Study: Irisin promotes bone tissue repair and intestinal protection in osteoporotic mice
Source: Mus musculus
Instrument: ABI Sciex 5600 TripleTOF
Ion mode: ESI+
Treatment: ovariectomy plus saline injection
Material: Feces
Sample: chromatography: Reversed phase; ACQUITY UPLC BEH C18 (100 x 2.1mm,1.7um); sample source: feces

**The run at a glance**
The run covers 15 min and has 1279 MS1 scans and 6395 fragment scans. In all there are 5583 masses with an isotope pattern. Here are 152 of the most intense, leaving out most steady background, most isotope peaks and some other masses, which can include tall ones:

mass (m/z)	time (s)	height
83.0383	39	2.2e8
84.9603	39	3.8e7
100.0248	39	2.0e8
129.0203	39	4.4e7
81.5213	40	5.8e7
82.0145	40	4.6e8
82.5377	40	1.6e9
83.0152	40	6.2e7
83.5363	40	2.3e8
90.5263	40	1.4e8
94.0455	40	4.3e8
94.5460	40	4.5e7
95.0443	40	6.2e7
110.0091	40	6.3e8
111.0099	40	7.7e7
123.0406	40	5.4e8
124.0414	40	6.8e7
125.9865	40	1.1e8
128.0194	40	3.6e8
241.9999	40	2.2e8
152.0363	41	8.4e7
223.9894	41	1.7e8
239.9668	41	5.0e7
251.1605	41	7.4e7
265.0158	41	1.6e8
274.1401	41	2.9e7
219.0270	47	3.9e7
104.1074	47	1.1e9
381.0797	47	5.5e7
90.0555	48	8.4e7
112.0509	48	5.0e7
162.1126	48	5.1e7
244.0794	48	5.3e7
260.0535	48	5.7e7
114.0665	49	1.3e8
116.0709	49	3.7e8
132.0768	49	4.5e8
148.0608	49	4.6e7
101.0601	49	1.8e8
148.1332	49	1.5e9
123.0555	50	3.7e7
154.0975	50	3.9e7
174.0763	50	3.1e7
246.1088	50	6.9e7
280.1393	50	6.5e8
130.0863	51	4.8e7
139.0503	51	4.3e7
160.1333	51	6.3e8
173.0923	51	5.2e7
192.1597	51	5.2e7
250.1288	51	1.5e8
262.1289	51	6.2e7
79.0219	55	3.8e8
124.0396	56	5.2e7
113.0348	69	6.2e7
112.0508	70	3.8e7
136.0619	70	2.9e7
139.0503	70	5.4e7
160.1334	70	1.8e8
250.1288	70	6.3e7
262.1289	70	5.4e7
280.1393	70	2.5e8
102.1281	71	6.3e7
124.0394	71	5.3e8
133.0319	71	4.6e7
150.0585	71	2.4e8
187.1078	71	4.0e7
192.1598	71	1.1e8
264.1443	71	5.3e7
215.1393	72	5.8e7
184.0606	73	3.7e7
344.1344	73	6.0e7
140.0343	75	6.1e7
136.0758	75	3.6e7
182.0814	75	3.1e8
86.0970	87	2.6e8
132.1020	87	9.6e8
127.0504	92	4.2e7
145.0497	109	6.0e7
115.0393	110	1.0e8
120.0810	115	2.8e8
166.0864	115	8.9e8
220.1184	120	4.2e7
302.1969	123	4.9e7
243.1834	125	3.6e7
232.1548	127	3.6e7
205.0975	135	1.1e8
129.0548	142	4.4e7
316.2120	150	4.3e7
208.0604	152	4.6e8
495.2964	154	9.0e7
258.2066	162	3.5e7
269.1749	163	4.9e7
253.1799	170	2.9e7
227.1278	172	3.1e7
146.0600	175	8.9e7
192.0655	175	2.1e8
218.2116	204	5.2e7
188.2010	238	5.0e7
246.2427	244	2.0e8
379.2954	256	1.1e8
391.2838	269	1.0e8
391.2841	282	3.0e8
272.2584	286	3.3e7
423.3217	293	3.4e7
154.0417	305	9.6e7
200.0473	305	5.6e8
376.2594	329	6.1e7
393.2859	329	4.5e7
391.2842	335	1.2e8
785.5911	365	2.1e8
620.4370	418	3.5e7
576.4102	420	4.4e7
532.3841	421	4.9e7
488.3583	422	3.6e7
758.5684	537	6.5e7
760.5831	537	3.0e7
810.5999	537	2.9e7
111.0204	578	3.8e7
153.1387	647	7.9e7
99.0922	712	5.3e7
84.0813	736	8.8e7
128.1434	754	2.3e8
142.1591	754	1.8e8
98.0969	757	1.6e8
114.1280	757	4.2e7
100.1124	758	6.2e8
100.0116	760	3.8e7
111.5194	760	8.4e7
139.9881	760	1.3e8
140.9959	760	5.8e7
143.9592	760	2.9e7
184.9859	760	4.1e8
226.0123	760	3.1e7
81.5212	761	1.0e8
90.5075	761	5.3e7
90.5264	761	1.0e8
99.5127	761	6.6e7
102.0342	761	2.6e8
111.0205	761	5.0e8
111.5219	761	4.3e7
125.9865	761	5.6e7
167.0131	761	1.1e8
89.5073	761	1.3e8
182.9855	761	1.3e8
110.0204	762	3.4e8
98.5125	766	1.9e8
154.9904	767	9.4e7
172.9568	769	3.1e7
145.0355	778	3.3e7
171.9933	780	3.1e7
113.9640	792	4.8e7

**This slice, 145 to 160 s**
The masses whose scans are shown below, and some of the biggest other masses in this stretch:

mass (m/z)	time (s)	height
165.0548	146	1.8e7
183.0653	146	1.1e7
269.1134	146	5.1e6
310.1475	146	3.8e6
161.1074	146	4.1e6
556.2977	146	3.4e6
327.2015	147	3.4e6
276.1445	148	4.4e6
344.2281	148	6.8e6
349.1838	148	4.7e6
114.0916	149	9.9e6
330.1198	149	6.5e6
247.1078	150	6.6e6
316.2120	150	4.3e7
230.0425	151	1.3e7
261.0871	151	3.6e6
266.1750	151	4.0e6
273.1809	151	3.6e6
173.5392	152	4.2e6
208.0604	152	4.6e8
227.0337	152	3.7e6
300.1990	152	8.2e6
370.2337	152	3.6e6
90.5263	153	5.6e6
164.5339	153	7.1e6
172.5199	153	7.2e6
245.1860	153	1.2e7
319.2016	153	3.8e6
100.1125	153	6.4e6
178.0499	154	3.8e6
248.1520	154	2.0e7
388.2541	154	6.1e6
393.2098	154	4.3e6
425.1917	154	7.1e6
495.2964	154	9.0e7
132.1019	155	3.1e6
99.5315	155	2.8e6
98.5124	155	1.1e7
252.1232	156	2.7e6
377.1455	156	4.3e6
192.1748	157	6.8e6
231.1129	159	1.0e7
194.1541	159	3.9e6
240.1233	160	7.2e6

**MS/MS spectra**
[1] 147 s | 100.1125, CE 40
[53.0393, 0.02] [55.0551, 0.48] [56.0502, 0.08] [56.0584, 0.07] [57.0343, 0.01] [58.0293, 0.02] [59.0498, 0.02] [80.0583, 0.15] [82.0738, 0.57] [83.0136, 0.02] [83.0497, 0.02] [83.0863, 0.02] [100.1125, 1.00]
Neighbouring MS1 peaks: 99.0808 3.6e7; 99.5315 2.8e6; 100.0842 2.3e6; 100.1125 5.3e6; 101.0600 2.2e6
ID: Losses from the precursor: C2H7N to 55.0551. Fragments with one fitting formula: 56.0502 C3H6N+, 55.0551 C4H7+. The spectrum may be mixed.

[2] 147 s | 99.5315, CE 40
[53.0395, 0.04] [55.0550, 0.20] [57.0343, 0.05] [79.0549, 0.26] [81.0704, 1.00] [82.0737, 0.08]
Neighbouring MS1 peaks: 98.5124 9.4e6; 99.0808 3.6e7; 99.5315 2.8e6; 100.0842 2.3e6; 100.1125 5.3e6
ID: No annotation. The spectrum may be mixed.

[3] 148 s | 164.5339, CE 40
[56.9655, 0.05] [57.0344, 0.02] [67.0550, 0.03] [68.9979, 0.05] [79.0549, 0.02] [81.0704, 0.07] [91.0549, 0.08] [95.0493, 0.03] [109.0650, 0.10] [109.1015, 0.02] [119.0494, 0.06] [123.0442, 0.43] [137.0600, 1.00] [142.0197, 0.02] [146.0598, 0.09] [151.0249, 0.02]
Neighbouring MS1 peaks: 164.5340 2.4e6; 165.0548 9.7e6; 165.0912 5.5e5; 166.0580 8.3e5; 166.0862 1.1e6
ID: Reads as multiply charged ion. This ion alone may not settle the call. (p = 0.90) The spectrum may be mixed.

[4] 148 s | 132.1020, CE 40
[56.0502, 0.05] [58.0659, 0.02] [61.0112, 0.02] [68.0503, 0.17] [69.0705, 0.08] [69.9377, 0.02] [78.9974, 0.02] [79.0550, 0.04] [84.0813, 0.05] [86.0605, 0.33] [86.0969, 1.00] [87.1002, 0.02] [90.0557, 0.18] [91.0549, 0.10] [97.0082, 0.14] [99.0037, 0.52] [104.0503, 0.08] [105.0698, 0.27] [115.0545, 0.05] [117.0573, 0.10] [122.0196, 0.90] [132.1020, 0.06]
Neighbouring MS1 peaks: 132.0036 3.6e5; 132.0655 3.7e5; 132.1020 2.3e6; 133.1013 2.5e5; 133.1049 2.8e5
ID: Losses from the precursor: C3H6 to 90.0557, CH2O2 to 86.0969, C2H6O to 86.0605. C6H14NO2+; most likely C6H13NO2 as [M+H]+. No structure assigned.

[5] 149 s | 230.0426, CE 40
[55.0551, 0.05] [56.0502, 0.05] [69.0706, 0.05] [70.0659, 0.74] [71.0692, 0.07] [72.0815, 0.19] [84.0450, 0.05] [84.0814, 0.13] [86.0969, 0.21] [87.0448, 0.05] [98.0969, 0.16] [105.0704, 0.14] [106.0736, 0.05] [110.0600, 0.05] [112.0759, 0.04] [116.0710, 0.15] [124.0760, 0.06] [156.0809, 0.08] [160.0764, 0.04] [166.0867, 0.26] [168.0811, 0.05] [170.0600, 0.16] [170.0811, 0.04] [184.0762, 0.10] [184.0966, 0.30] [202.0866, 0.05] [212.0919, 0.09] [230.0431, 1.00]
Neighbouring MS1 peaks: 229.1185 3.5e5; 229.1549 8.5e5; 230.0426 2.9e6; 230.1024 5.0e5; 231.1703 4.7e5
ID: The ion is C10H9NNaO4+. This ion alone may not settle the call.

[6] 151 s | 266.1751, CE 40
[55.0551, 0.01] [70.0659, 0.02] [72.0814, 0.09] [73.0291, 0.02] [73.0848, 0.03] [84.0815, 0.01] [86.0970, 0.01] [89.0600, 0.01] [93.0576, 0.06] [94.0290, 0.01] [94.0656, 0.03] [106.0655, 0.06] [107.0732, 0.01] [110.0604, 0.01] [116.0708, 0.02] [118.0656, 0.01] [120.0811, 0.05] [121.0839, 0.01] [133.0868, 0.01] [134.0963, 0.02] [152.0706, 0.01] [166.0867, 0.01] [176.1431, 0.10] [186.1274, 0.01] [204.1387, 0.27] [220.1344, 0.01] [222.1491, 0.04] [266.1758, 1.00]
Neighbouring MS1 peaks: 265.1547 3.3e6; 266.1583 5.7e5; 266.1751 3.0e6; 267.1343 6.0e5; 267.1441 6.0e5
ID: Tentative composition C15H24NO3+. (p = 0.70)

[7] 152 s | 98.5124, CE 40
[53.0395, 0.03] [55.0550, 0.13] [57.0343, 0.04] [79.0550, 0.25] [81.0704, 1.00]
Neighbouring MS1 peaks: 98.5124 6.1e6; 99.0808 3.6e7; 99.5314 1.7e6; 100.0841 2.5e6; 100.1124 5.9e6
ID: Unknown. The spectrum may be mixed.

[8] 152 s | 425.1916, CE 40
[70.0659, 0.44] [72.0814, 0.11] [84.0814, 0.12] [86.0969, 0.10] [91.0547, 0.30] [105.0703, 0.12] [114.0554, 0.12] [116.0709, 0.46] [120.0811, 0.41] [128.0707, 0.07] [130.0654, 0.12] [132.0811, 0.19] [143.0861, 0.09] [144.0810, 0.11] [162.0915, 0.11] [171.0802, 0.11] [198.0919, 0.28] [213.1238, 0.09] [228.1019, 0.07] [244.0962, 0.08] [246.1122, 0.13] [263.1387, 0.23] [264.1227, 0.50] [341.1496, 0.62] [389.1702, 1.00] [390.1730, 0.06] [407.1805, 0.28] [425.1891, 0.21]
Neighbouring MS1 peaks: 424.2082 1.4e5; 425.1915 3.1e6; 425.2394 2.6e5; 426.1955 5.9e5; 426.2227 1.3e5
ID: Losses from the precursor: C6H10O5 to 263.1387. C20H29N2O8+; most likely C20H28N2O8 as [M+H]+. No structure assigned. (p = 0.95). Likely class: Carboxylic acids and derivatives.
Ranked candidates for C20H28N2O8 [M+H]+:
O=C(CNC(Cc1ccccc1)C(=O)N1CCCC1C(=O)O)C(O)C(O)C(O)CO (in silico) 13%
O=C(O)C1CCCN1C(=O)C(Cc1ccccc1)NCC1(O)OC(CO)C(O)C1O (in silico) 4%
none of these 83%

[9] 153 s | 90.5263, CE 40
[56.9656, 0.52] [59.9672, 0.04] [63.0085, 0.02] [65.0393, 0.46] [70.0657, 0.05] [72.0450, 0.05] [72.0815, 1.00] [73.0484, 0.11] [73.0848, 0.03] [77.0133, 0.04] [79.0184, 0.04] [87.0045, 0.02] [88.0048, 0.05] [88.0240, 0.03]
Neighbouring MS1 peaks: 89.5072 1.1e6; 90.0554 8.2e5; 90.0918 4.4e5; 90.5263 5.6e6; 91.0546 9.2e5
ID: Unassigned.

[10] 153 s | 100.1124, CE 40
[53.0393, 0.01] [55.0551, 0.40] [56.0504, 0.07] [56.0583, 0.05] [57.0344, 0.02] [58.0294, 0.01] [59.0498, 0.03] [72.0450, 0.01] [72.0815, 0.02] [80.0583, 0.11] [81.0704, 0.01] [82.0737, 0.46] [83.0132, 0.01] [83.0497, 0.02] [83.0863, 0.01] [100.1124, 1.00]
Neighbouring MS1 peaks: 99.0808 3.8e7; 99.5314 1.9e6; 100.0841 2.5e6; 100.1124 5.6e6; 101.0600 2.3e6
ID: Losses from the precursor: C2H7N to 55.0551. Tentative composition C6H14N+. May be an in-source fragment. The spectrum may be mixed.

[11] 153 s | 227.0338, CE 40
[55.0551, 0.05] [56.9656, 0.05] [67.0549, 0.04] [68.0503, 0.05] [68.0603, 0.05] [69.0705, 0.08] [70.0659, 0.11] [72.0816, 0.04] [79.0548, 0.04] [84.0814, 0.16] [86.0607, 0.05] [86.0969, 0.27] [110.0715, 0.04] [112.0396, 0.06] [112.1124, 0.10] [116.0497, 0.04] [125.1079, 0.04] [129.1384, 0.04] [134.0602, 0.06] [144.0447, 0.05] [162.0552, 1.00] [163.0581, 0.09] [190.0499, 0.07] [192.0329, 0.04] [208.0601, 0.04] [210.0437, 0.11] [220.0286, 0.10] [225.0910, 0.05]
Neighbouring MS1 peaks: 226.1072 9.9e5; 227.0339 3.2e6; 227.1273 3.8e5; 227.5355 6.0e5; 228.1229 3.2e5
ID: Fragments with one fitting formula: 112.0396 C5H6NO2+, 70.0659 C4H8N+, 69.0705 C5H9+, 68.0503 C4H6N+, 55.0551 C4H7+.

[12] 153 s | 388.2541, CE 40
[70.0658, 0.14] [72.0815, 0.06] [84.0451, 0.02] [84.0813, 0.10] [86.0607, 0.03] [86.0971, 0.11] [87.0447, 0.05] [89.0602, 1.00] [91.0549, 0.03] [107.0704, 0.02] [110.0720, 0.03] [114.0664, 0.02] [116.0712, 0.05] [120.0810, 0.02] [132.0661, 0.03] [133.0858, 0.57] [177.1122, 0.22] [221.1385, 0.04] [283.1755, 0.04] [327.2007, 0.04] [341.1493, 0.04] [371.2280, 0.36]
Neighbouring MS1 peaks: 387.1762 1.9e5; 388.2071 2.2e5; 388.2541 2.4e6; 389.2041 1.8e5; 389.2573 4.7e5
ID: Losses from the precursor: NH3 to 371.2280. Likely Octaethylene glycol, OCCOCCOCCOCCOCCOCCOCCOCCO (C16H34O9, [M+NH4]+). (p = 0.88). Likely class: Organooxygen compounds.
Ranked candidates for C16H34O9 [M+NH4]+:
Octaethylene glycol, OCCOCCOCCOCCOCCOCCOCCOCCO 88%
none of these 12%

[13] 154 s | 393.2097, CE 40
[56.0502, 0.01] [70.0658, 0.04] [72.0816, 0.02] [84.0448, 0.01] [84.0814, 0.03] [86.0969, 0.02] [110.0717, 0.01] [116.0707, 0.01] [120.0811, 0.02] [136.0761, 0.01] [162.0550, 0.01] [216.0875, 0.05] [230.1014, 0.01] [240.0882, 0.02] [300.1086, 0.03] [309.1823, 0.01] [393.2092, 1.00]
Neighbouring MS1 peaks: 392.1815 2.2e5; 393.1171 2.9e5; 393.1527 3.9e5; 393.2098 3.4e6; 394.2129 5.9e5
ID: Comes out with scan 12, and the two masses fit one molecule, C16H34O9, as [M+NH4]+ there and [M+Na]+ here. Without that clue: Fragments with one fitting formula: 120.0811 C8H10N+, 86.0969 C5H12N+, 84.0814 C5H10N+, 72.0816 C4H10N+, 70.0658 C4H8N+.

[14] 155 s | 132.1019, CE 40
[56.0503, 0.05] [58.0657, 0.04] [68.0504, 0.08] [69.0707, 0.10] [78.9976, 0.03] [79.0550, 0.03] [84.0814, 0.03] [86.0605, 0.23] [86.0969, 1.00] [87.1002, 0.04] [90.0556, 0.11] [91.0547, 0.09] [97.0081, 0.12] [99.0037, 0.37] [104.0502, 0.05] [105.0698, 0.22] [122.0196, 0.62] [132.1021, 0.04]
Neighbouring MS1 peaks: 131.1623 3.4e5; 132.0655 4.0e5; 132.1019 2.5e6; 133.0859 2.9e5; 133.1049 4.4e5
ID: Losses from the precursor: C3H6 to 90.0556, CH2O2 to 86.0969, C2H6O to 86.0605. C6H14NO2+; most likely C6H13NO2 as [M+H]+. No structure assigned.

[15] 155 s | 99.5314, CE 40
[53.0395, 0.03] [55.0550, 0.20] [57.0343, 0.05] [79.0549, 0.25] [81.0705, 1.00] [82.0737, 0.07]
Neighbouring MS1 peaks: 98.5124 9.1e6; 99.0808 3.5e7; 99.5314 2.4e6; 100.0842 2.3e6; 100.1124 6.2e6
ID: Unassigned. The spectrum may be mixed.

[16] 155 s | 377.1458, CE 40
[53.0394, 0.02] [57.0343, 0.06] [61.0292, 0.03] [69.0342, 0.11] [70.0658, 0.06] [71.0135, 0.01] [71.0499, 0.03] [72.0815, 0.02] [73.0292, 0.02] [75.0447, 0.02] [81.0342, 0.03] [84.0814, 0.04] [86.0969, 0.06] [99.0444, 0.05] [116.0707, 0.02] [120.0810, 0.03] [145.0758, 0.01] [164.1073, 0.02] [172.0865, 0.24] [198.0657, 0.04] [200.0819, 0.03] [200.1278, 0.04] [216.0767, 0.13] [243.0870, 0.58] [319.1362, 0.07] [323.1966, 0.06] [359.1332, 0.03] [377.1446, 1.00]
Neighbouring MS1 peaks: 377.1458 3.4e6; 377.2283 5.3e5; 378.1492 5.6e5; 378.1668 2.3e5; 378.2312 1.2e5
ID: Fragments with one fitting formula: 99.0444 C5H7O2+, 86.0969 C5H12N+, 70.0658 C4H8N+, 69.0342 C4H5O+, 57.0343 C3H5O+.

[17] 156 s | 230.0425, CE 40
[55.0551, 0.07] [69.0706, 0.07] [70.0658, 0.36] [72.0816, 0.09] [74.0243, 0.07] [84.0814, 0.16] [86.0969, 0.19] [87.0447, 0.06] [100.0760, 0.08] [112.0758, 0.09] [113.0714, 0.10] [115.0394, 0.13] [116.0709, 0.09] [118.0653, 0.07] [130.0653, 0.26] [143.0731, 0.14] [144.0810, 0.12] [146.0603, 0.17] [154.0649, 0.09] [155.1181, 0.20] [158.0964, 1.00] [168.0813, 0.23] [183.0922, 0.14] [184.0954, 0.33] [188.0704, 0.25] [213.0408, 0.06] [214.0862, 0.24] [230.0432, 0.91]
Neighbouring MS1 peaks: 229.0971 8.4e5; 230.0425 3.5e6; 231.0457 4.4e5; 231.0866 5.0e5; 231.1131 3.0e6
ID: The ion is C10H9NNaO4+. This ion alone may not settle the call. Some main peaks are unassigned, so the spectrum may be mixed.

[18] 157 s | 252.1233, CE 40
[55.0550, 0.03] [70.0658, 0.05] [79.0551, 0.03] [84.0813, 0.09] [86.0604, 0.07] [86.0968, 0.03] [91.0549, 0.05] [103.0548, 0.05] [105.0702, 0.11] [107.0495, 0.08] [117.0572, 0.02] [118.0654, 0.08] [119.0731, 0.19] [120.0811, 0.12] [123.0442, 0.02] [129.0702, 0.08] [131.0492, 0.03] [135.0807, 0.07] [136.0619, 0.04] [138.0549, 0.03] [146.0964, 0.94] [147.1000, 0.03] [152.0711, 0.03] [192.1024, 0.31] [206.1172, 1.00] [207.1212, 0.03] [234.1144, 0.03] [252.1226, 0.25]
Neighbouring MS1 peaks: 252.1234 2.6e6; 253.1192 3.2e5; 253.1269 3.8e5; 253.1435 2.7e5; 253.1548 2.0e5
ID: Losses from the precursor: C2H4O2 to 192.1024, C5H8O4 to 120.0811. C13H18NO4+; most likely C13H17NO4 as [M+H]+. No structure assigned. (p = 0.96). Likely class: Carboxylic acids and derivatives.
Ranked candidates for C13H17NO4 [M+H]+:
COC(=O)C(C)NC(Cc1ccccc1)C(=O)O (in silico) 10%
1-methyl hydrogen 3-phenyl-2(s),2'(s)-iminodipropionate, COC(=O)C(Cc1ccccc1)NC(C)C(=O)O 8%
CC(CC(=O)O)NC(Cc1ccccc1)C(=O)O (in silico) 4%
none of these 78%

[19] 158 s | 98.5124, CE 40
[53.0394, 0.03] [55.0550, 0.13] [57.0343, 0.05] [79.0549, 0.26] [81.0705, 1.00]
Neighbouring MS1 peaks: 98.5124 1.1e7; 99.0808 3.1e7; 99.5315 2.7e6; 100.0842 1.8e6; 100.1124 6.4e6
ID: Unassigned. The spectrum may be mixed.

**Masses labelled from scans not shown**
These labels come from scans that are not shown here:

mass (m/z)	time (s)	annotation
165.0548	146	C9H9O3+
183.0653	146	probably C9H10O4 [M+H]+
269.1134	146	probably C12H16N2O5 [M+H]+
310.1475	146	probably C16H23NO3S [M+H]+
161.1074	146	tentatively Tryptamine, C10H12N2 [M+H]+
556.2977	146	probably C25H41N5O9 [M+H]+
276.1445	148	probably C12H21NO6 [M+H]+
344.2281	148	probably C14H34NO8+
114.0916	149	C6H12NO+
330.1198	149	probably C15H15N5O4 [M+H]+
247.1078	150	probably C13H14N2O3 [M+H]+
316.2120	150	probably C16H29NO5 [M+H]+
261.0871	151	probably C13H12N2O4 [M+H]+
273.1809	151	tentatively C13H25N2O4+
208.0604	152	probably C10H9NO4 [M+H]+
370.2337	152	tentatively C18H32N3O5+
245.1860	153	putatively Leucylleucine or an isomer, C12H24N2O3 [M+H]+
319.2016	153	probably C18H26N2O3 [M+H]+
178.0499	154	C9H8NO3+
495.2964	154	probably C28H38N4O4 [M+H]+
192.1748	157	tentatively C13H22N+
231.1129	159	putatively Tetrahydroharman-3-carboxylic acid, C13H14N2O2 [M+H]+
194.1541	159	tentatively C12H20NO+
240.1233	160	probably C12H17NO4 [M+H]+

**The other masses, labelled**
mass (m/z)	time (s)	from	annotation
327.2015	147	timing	probably [M+H]+ of the molecule that gives 344.2281 (C14H30O8)
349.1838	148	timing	probably [M+Na]+ of the molecule that gives 344.2281 (C14H30O8)
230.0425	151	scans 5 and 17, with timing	probably [M+Na]+ of the molecule that gives 208.0604 (C10H9NO4)
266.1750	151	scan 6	tentatively C15H24NO3+
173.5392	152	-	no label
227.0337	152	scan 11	no label
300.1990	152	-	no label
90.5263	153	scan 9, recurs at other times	no label (perhaps background, or a peak's tail)
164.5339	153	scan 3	probably a multiply charged ion
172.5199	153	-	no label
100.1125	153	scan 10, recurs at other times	tentatively C6H14N+ (the spectrum may be mixed) (perhaps background, or a peak's tail)
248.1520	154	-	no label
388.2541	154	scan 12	likely Octaethylene glycol, C16H34O9 [M+NH4]+, usually a lab contaminant
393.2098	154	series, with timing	probably [M+Na]+ of the molecule that gives 388.2541 (likely Octaethylene glycol), usually a lab contaminant
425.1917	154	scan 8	probably C20H28N2O8 [M+H]+
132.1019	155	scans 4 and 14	probably C6H13NO2 [M+H]+
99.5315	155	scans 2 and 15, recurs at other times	no label (perhaps background, or a peak's tail)
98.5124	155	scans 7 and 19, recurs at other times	no label (perhaps background, or a peak's tail)
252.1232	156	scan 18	probably C13H17NO4 [M+H]+
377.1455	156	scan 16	no label

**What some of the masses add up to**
- At 148 s, 3 masses probably come from one molecule, C14H30O8: 344.2281 [M+NH4]+, 327.2015 [M+H]+ and 349.1838 [M+Na]+.
- At 152 s, 2 masses probably come from one molecule, C10H9NO4: 208.0604 [M+H]+ and 230.0425 [M+Na]+.
- At 154 s, 2 masses probably come from one molecule, likely Octaethylene glycol (C16H34O9), usually a lab contaminant: 388.2541 [M+NH4]+ and 393.2098 [M+Na]+.